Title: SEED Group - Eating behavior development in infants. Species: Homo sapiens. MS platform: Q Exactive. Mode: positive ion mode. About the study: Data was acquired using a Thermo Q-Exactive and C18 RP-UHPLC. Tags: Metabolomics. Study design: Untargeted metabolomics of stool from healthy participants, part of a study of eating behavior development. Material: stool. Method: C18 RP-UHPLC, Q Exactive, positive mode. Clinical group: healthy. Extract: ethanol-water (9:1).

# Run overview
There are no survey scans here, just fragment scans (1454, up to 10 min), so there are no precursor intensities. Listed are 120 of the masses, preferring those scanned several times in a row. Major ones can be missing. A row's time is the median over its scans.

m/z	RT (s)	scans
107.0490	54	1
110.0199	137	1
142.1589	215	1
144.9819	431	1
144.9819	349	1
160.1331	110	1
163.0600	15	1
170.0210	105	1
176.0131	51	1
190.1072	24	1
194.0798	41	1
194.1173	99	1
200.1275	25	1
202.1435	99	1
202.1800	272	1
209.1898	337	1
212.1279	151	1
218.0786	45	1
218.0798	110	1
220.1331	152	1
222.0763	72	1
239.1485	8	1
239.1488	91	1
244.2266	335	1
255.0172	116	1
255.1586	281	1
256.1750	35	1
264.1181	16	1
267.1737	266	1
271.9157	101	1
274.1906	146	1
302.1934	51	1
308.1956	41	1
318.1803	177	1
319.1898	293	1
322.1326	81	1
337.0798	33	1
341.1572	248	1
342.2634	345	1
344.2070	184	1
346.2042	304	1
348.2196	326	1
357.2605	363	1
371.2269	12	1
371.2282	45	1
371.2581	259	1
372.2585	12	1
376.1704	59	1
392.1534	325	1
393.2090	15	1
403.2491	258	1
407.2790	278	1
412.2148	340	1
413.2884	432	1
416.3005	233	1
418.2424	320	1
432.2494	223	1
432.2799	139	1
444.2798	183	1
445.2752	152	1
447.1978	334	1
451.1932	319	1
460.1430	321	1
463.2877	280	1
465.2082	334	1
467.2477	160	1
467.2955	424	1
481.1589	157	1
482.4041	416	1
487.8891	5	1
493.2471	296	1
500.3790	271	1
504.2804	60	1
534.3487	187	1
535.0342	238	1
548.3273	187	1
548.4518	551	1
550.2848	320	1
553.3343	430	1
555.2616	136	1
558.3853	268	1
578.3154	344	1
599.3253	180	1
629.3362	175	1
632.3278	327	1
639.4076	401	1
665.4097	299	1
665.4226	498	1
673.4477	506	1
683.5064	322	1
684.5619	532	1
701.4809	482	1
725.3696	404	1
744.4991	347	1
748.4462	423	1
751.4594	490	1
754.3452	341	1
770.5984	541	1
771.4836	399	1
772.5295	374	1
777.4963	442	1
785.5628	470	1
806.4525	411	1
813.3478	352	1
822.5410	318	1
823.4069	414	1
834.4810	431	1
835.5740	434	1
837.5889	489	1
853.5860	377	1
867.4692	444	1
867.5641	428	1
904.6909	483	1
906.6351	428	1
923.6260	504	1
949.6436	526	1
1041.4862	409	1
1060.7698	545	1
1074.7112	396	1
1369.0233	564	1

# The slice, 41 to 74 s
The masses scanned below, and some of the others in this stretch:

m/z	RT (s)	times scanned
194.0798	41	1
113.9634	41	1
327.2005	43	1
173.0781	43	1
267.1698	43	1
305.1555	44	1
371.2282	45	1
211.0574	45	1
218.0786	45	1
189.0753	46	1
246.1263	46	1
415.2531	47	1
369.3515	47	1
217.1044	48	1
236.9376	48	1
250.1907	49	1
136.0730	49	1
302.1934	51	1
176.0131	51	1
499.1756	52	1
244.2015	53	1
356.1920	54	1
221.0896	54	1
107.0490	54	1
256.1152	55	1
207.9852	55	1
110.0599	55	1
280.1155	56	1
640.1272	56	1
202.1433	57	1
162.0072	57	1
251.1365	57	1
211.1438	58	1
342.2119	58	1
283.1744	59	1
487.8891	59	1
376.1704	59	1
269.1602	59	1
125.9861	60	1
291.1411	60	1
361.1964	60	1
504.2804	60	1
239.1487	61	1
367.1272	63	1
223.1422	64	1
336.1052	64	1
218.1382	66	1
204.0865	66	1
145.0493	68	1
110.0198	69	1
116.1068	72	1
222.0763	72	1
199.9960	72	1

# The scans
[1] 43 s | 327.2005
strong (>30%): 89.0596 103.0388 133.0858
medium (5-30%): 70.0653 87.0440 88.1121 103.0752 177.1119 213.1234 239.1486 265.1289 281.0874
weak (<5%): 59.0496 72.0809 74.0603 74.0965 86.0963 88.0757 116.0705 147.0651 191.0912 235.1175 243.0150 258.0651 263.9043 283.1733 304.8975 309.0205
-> [M+H]+ of C14H30O8, probably heptaethylene glycol, OCCOCCOCCOCCOCCOCCOCCO. Estimated probability 0.89.
Candidates for C14H30O8 [M+H]+, with the chance of each: 0.89 heptaethylene glycol, OCCOCCOCCOCCOCCOCCOCCO; 0.11 something else
Fragment ions: 87.0440 C4H7O2+; 89.0596 C4H9O2+; 103.0388 C4H7O3+; 103.0752 C5H11O2+; 177.1119 C8H17O4+; 239.1486 C10H23O6+ (loss of C4H8O2); 265.1289 C11H21O7+

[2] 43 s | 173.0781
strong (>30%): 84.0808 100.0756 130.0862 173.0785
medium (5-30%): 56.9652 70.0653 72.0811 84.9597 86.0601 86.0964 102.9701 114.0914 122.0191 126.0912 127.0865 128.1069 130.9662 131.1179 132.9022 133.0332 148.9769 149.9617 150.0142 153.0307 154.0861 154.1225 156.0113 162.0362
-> By mass alone: 127.0865 C6H11N2O+, 100.0756 C5H10NO+, 70.0653 C4H8N+. No formula scored well. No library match.

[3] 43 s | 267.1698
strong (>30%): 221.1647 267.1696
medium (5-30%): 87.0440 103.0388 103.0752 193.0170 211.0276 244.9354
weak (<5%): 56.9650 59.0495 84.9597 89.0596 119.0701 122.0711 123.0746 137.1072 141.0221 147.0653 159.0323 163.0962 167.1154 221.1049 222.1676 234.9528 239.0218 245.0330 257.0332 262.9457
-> Ion C14H23N2O3+, likely [M+H]+ of C14H22N2O3; structure open. Estimated probability 0.83.
Fragment ions: 59.0495 C3H7O+; 87.0440 C4H7O2+; 103.0388 C4H7O3+; 103.0752 C5H11O2+; 119.0701 C5H11O3+; 137.1072 C8H13N2+; 221.1647 C13H21N2O+ (loss of CH2O2); 267.1696 C14H23N2O3+ precursor

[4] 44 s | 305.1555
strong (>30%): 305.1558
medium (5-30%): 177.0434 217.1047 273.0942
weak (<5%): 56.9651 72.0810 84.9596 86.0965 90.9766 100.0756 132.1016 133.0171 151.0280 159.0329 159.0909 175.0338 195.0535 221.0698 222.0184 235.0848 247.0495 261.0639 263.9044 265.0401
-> By mass alone: 100.0756 C5H10NO+, 86.0965 C5H12N+, 72.0810 C4H10N+. No formula scored well. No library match.

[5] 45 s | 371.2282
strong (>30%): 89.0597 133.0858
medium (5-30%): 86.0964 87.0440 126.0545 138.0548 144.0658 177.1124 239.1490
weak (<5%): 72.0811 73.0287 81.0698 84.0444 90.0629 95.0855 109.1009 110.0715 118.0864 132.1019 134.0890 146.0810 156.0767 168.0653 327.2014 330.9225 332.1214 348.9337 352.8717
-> [M+H]+ of C16H34O9, probably Octaethylene glycol, OCCOCCOCCOCCOCCOCCOCCOCCO. Estimated probability 0.87.
Candidates for C16H34O9 [M+H]+, with the chance of each: 0.87 Octaethylene glycol, OCCOCCOCCOCCOCCOCCOCCOCCO; 0.13 something else
Fragment ions: 73.0287 C3H5O2+; 87.0440 C4H7O2+; 89.0597 C4H9O2+; 177.1124 C8H17O4+; 239.1490 C10H23O6+; 327.2014 C14H31O8+ (loss of C2H4O)

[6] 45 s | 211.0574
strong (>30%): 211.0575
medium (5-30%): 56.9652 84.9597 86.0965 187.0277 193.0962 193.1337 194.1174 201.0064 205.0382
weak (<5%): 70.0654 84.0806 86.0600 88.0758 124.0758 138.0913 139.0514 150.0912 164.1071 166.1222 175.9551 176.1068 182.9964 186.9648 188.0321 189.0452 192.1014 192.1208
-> No formula scored well. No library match.

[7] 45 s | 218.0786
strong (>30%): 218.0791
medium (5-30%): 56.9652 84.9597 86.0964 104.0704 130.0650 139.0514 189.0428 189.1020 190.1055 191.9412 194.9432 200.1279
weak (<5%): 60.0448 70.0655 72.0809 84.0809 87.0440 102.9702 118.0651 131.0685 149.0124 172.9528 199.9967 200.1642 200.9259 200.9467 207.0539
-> Tentative composition C10H13NNaO3+. This ion alone may not settle the call.

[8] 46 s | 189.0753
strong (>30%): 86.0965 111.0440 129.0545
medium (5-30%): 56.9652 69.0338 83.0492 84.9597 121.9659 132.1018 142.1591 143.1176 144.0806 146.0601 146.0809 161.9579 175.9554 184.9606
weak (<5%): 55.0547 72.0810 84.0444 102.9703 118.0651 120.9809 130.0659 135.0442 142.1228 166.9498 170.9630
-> Losses from the precursor: C2H4O2 to 129.0545. By mass alone: 129.0545 C6H9O3+, 111.0440 C6H7O2+, 83.0492 C5H7O+, 69.0338 C4H5O+. No formula scored well. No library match.

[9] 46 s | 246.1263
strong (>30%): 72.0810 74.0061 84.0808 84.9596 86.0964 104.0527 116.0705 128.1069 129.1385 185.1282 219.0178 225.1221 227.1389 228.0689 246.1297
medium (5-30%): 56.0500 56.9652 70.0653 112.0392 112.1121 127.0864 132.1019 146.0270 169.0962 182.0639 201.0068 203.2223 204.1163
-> Losses from the precursor: C2H2O to 204.1163. By mass alone: 132.1019 C6H14NO2+, 129.1385 C7H17N2+, 128.1069 C7H14NO+, 127.0864 C6H11N2O+, 116.0705 C5H10NO2+, 112.1121 C7H14N+, 112.0392 C5H6NO2+, 86.0964 C5H12N+, 84.0808 C5H10N+, 72.0810 C4H10N+, 70.0653 C4H8N+, 56.0500 C3H6N+. Candidate ion formulas, none certain: C10H20N3O2S+, score 0.14. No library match.

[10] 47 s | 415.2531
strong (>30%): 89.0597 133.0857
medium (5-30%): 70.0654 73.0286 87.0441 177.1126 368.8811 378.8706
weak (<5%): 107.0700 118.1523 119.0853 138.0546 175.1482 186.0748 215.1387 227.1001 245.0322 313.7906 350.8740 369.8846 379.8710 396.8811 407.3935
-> Likely Nonaethylene glycol, OCCOCCOCCOCCOCCOCCOCCOCCOCCO or a close isomer (C18H38O10, [M+H]+). Estimated probability 0.78.
Candidates for C18H38O10 [M+H]+, with the chance of each: 0.42 Nonaethylene glycol, OCCOCCOCCOCCOCCOCCOCCOCCOCCO; 0.58 something else
Fragment ions: 73.0286 C3H5O2+; 87.0441 C4H7O2+; 89.0597 C4H9O2+; 177.1126 C8H17O4+

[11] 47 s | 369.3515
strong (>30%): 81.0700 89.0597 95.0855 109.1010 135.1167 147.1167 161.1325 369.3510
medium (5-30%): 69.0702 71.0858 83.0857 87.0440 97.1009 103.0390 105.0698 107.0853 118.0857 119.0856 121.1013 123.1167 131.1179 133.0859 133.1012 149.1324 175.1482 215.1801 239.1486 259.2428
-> Tentatively 5-beta-cholestan-3-beta,6-beta-diol, CC(C)CCCC(C)C1CCC2C3CC(O)C4CC(O)CCC4(C)C3CCC12C or a related isomer (C27H48O2, [M+H-2H2O]+). Estimated probability 0.66.
Fragment ions: 69.0702 C5H9+; 71.0858 C5H11+; 81.0700 C6H9+; 83.0857 C6H11+; 95.0855 C7H11+; 97.1009 C7H13+; 105.0698 C8H9+; 107.0853 C8H11+; 109.1010 C8H13+; 119.0856 C9H11+; 121.1013 C9H13+; 123.1167 C9H15+; 135.1167 C10H15+; 147.1167 C11H15+; 149.1324 C11H17+; 161.1325 C12H17+; 175.1482 C13H19+; 215.1801 C16H23+; 259.2428 C19H31+; 369.3510 C27H45+ precursor

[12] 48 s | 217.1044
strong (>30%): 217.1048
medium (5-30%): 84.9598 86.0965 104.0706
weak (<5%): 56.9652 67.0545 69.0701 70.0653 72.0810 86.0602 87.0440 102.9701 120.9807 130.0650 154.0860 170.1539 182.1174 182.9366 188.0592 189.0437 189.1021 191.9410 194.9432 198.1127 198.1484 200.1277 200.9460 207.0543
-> Likely inorganic or metal-containing ion. This scan alone may not settle the call. Estimated probability 0.78.

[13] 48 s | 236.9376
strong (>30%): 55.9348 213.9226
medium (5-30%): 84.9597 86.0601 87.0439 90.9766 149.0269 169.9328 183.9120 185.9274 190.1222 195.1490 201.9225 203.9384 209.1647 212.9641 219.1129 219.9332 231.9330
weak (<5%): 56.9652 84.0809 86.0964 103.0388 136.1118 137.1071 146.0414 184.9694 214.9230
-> Likely inorganic or metal-containing ion. Estimated probability 0.80.

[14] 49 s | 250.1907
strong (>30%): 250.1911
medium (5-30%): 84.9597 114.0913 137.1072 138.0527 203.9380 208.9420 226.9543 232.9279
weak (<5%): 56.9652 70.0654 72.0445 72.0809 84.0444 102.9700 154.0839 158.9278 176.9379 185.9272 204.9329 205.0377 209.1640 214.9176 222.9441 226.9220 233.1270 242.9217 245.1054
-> Tentative composition C14H24N3O+. This scan alone may not settle the call.

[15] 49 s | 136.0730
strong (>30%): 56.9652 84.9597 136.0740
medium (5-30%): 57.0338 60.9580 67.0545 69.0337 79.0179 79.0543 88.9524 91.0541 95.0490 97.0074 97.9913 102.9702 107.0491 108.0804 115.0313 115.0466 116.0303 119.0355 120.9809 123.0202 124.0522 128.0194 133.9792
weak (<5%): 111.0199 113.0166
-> Composition C6H11NNaO+; not identified further. This ion alone may not settle the call. Some main peaks are unassigned, so the spectrum may be mixed.

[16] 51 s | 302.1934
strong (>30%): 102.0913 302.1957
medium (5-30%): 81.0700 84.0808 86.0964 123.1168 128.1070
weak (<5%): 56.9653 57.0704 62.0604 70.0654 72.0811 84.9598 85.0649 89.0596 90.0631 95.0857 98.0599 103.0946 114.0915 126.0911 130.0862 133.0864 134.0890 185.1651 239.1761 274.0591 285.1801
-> By mass alone: 123.1168 C9H15+, 102.0913 C5H12NO+, 86.0964 C5H12N+, 84.0808 C5H10N+, 81.0700 C6H9+. No formula scored well. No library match.

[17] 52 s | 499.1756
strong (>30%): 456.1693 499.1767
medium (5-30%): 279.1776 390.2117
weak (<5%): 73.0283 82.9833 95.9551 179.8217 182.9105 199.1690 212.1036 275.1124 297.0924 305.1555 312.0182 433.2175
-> Losses from the precursor: HNCO to 456.1693. By mass alone: 73.0283 C3H5O2+. No formula scored well. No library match.

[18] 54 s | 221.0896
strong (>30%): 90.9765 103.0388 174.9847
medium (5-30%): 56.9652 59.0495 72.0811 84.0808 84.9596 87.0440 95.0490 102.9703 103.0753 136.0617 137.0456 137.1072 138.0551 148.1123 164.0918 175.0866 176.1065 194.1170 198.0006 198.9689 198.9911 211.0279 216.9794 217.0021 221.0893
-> Tentative composition C9H14N2NaO3+. This ion alone may not settle the call. Some main peaks are unassigned, so the spectrum may be mixed.

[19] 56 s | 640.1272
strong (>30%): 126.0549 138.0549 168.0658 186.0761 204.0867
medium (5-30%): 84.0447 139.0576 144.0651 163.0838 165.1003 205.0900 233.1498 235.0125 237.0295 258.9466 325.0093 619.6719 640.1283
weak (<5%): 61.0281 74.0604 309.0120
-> By mass alone: 168.0658 C8H10NO3+, 144.0651 C6H10NO3+, 138.0549 C7H8NO2+, 126.0549 C6H8NO2+, 84.0447 C4H6NO+. No formula scored well. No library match.

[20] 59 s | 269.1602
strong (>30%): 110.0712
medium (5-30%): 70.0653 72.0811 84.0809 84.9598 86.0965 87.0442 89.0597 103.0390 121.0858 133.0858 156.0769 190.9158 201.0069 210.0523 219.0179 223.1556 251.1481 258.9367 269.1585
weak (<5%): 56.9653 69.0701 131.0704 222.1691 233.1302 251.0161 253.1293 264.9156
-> Ion C12H21N4O3+, likely [M+H]+ of C12H20N4O3; structure open. Estimated probability 0.96.
Fragment ions: 70.0653 C4H8N+; 72.0811 C4H10N+; 84.0809 C5H10N+; 86.0965 C5H12N+; 87.0442 C4H7O2+; 103.0390 C4H7O3+; 110.0712 C5H8N3+; 121.0858 C5H13O3+; 156.0769 C6H10N3O2+; 223.1556 C11H19N4O+ (loss of CH2O2); 253.1293 C11H17N4O3+ (loss of CH4); 269.1585 C12H21N4O3+ precursor

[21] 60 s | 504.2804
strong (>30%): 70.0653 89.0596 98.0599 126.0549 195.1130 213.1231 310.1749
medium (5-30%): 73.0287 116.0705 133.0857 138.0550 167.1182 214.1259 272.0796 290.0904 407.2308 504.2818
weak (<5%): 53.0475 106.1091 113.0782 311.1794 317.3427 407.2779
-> Likely O=C(O)C1CCCN1C(=O)C1CCCN1C(=O)C1CCCN1C(=O)C1CCCN1C(=O)C1CCCN1 or a close isomer (C25H37N5O6, [M+H]+). Estimated probability 0.77.
Fragment ions: 70.0653 C4H8N+; 73.0287 C3H5O2+; 98.0599 C5H8NO+; 116.0705 C5H10NO2+; 126.0549 C6H8NO2+; 138.0550 C7H8NO2+; 167.1182 C9H15N2O+; 195.1130 C10H15N2O2+; 213.1231 C10H17N2O3+; 290.0904 C14H14N2O5+•; 310.1749 C15H24N3O4+; 504.2818 C25H38N5O6+ precursor

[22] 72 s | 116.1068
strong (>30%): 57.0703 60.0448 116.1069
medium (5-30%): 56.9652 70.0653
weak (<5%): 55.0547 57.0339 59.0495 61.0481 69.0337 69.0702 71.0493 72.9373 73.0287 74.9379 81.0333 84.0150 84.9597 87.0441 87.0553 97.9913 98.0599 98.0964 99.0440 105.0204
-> Composition C6H14NO+; not identified further. Estimated probability 1.00.
Fragment ions: 57.0703 C4H9+ (loss of C2H5NO); 60.0448 C2H6NO+ (loss of C4H8); 70.0653 C4H8N+ (loss of C2H6O); 71.0493 C4H7O+ (loss of C2H7N); 116.1069 C6H14NO+ precursor

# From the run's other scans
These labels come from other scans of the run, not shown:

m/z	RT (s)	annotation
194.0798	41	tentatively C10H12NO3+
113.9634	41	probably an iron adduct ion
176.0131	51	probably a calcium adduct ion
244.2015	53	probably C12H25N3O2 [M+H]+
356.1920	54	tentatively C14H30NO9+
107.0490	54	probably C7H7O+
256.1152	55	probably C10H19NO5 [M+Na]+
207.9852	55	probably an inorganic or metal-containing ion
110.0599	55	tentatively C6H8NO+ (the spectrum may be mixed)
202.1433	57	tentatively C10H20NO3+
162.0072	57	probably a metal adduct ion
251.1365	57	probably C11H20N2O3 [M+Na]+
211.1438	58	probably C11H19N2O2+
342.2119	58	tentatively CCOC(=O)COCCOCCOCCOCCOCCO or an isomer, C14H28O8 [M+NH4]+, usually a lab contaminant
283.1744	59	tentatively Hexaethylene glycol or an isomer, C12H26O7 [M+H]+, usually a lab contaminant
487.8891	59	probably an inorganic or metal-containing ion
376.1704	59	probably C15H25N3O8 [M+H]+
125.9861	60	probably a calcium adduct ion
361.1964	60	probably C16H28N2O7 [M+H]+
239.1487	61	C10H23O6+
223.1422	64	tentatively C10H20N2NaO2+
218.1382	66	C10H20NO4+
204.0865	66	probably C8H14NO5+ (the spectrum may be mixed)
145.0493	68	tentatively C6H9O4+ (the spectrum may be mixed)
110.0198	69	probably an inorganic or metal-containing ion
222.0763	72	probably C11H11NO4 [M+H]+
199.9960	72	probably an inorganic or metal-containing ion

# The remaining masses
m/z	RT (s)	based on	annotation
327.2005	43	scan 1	likely heptaethylene glycol, C14H30O8 [M+H]+, usually a lab contaminant
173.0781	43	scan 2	not assigned
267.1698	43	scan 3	probably C14H22N2O3 [M+H]+
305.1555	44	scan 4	not assigned
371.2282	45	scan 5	likely Octaethylene glycol, C16H34O9 [M+H]+, usually a lab contaminant
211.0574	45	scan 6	not assigned
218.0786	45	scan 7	tentatively C10H13NNaO3+
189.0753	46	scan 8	not assigned
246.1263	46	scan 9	not assigned
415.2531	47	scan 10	likely Nonaethylene glycol or an isomer, C18H38O10 [M+H]+, usually a lab contaminant
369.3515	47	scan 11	tentatively 5-beta-cholestan-3-beta,6-beta-diol or an isomer, C27H48O2 [M+H-2H2O]+
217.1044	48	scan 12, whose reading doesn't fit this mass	not assigned
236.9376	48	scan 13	probably an inorganic or metal-containing ion
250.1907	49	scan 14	tentatively C14H24N3O+
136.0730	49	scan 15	probably C6H11NNaO+ (the spectrum may be mixed)
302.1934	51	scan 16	not assigned
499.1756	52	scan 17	not assigned
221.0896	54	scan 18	tentatively C9H14N2NaO3+ (the spectrum may be mixed)
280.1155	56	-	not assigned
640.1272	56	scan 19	not assigned
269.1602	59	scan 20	probably C12H20N4O3 [M+H]+
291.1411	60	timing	probably [M+Na]+ of the molecule that gives 269.1602 (C12H20N4O3)
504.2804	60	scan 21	likely O=C(O)C1CCCN1C(=O)C1CCCN1C(=O)C1CCCN1C(=O)C1CCCN1C(=O)C1CCCN1 or an isomer, C25H37N5O6 [M+H]+
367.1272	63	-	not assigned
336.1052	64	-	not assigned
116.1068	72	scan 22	C6H14NO+

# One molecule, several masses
- At 59 s, 2 masses probably come from one molecule, C12H20N4O3: 269.1602 [M+H]+ and 291.1411 [M+Na]+.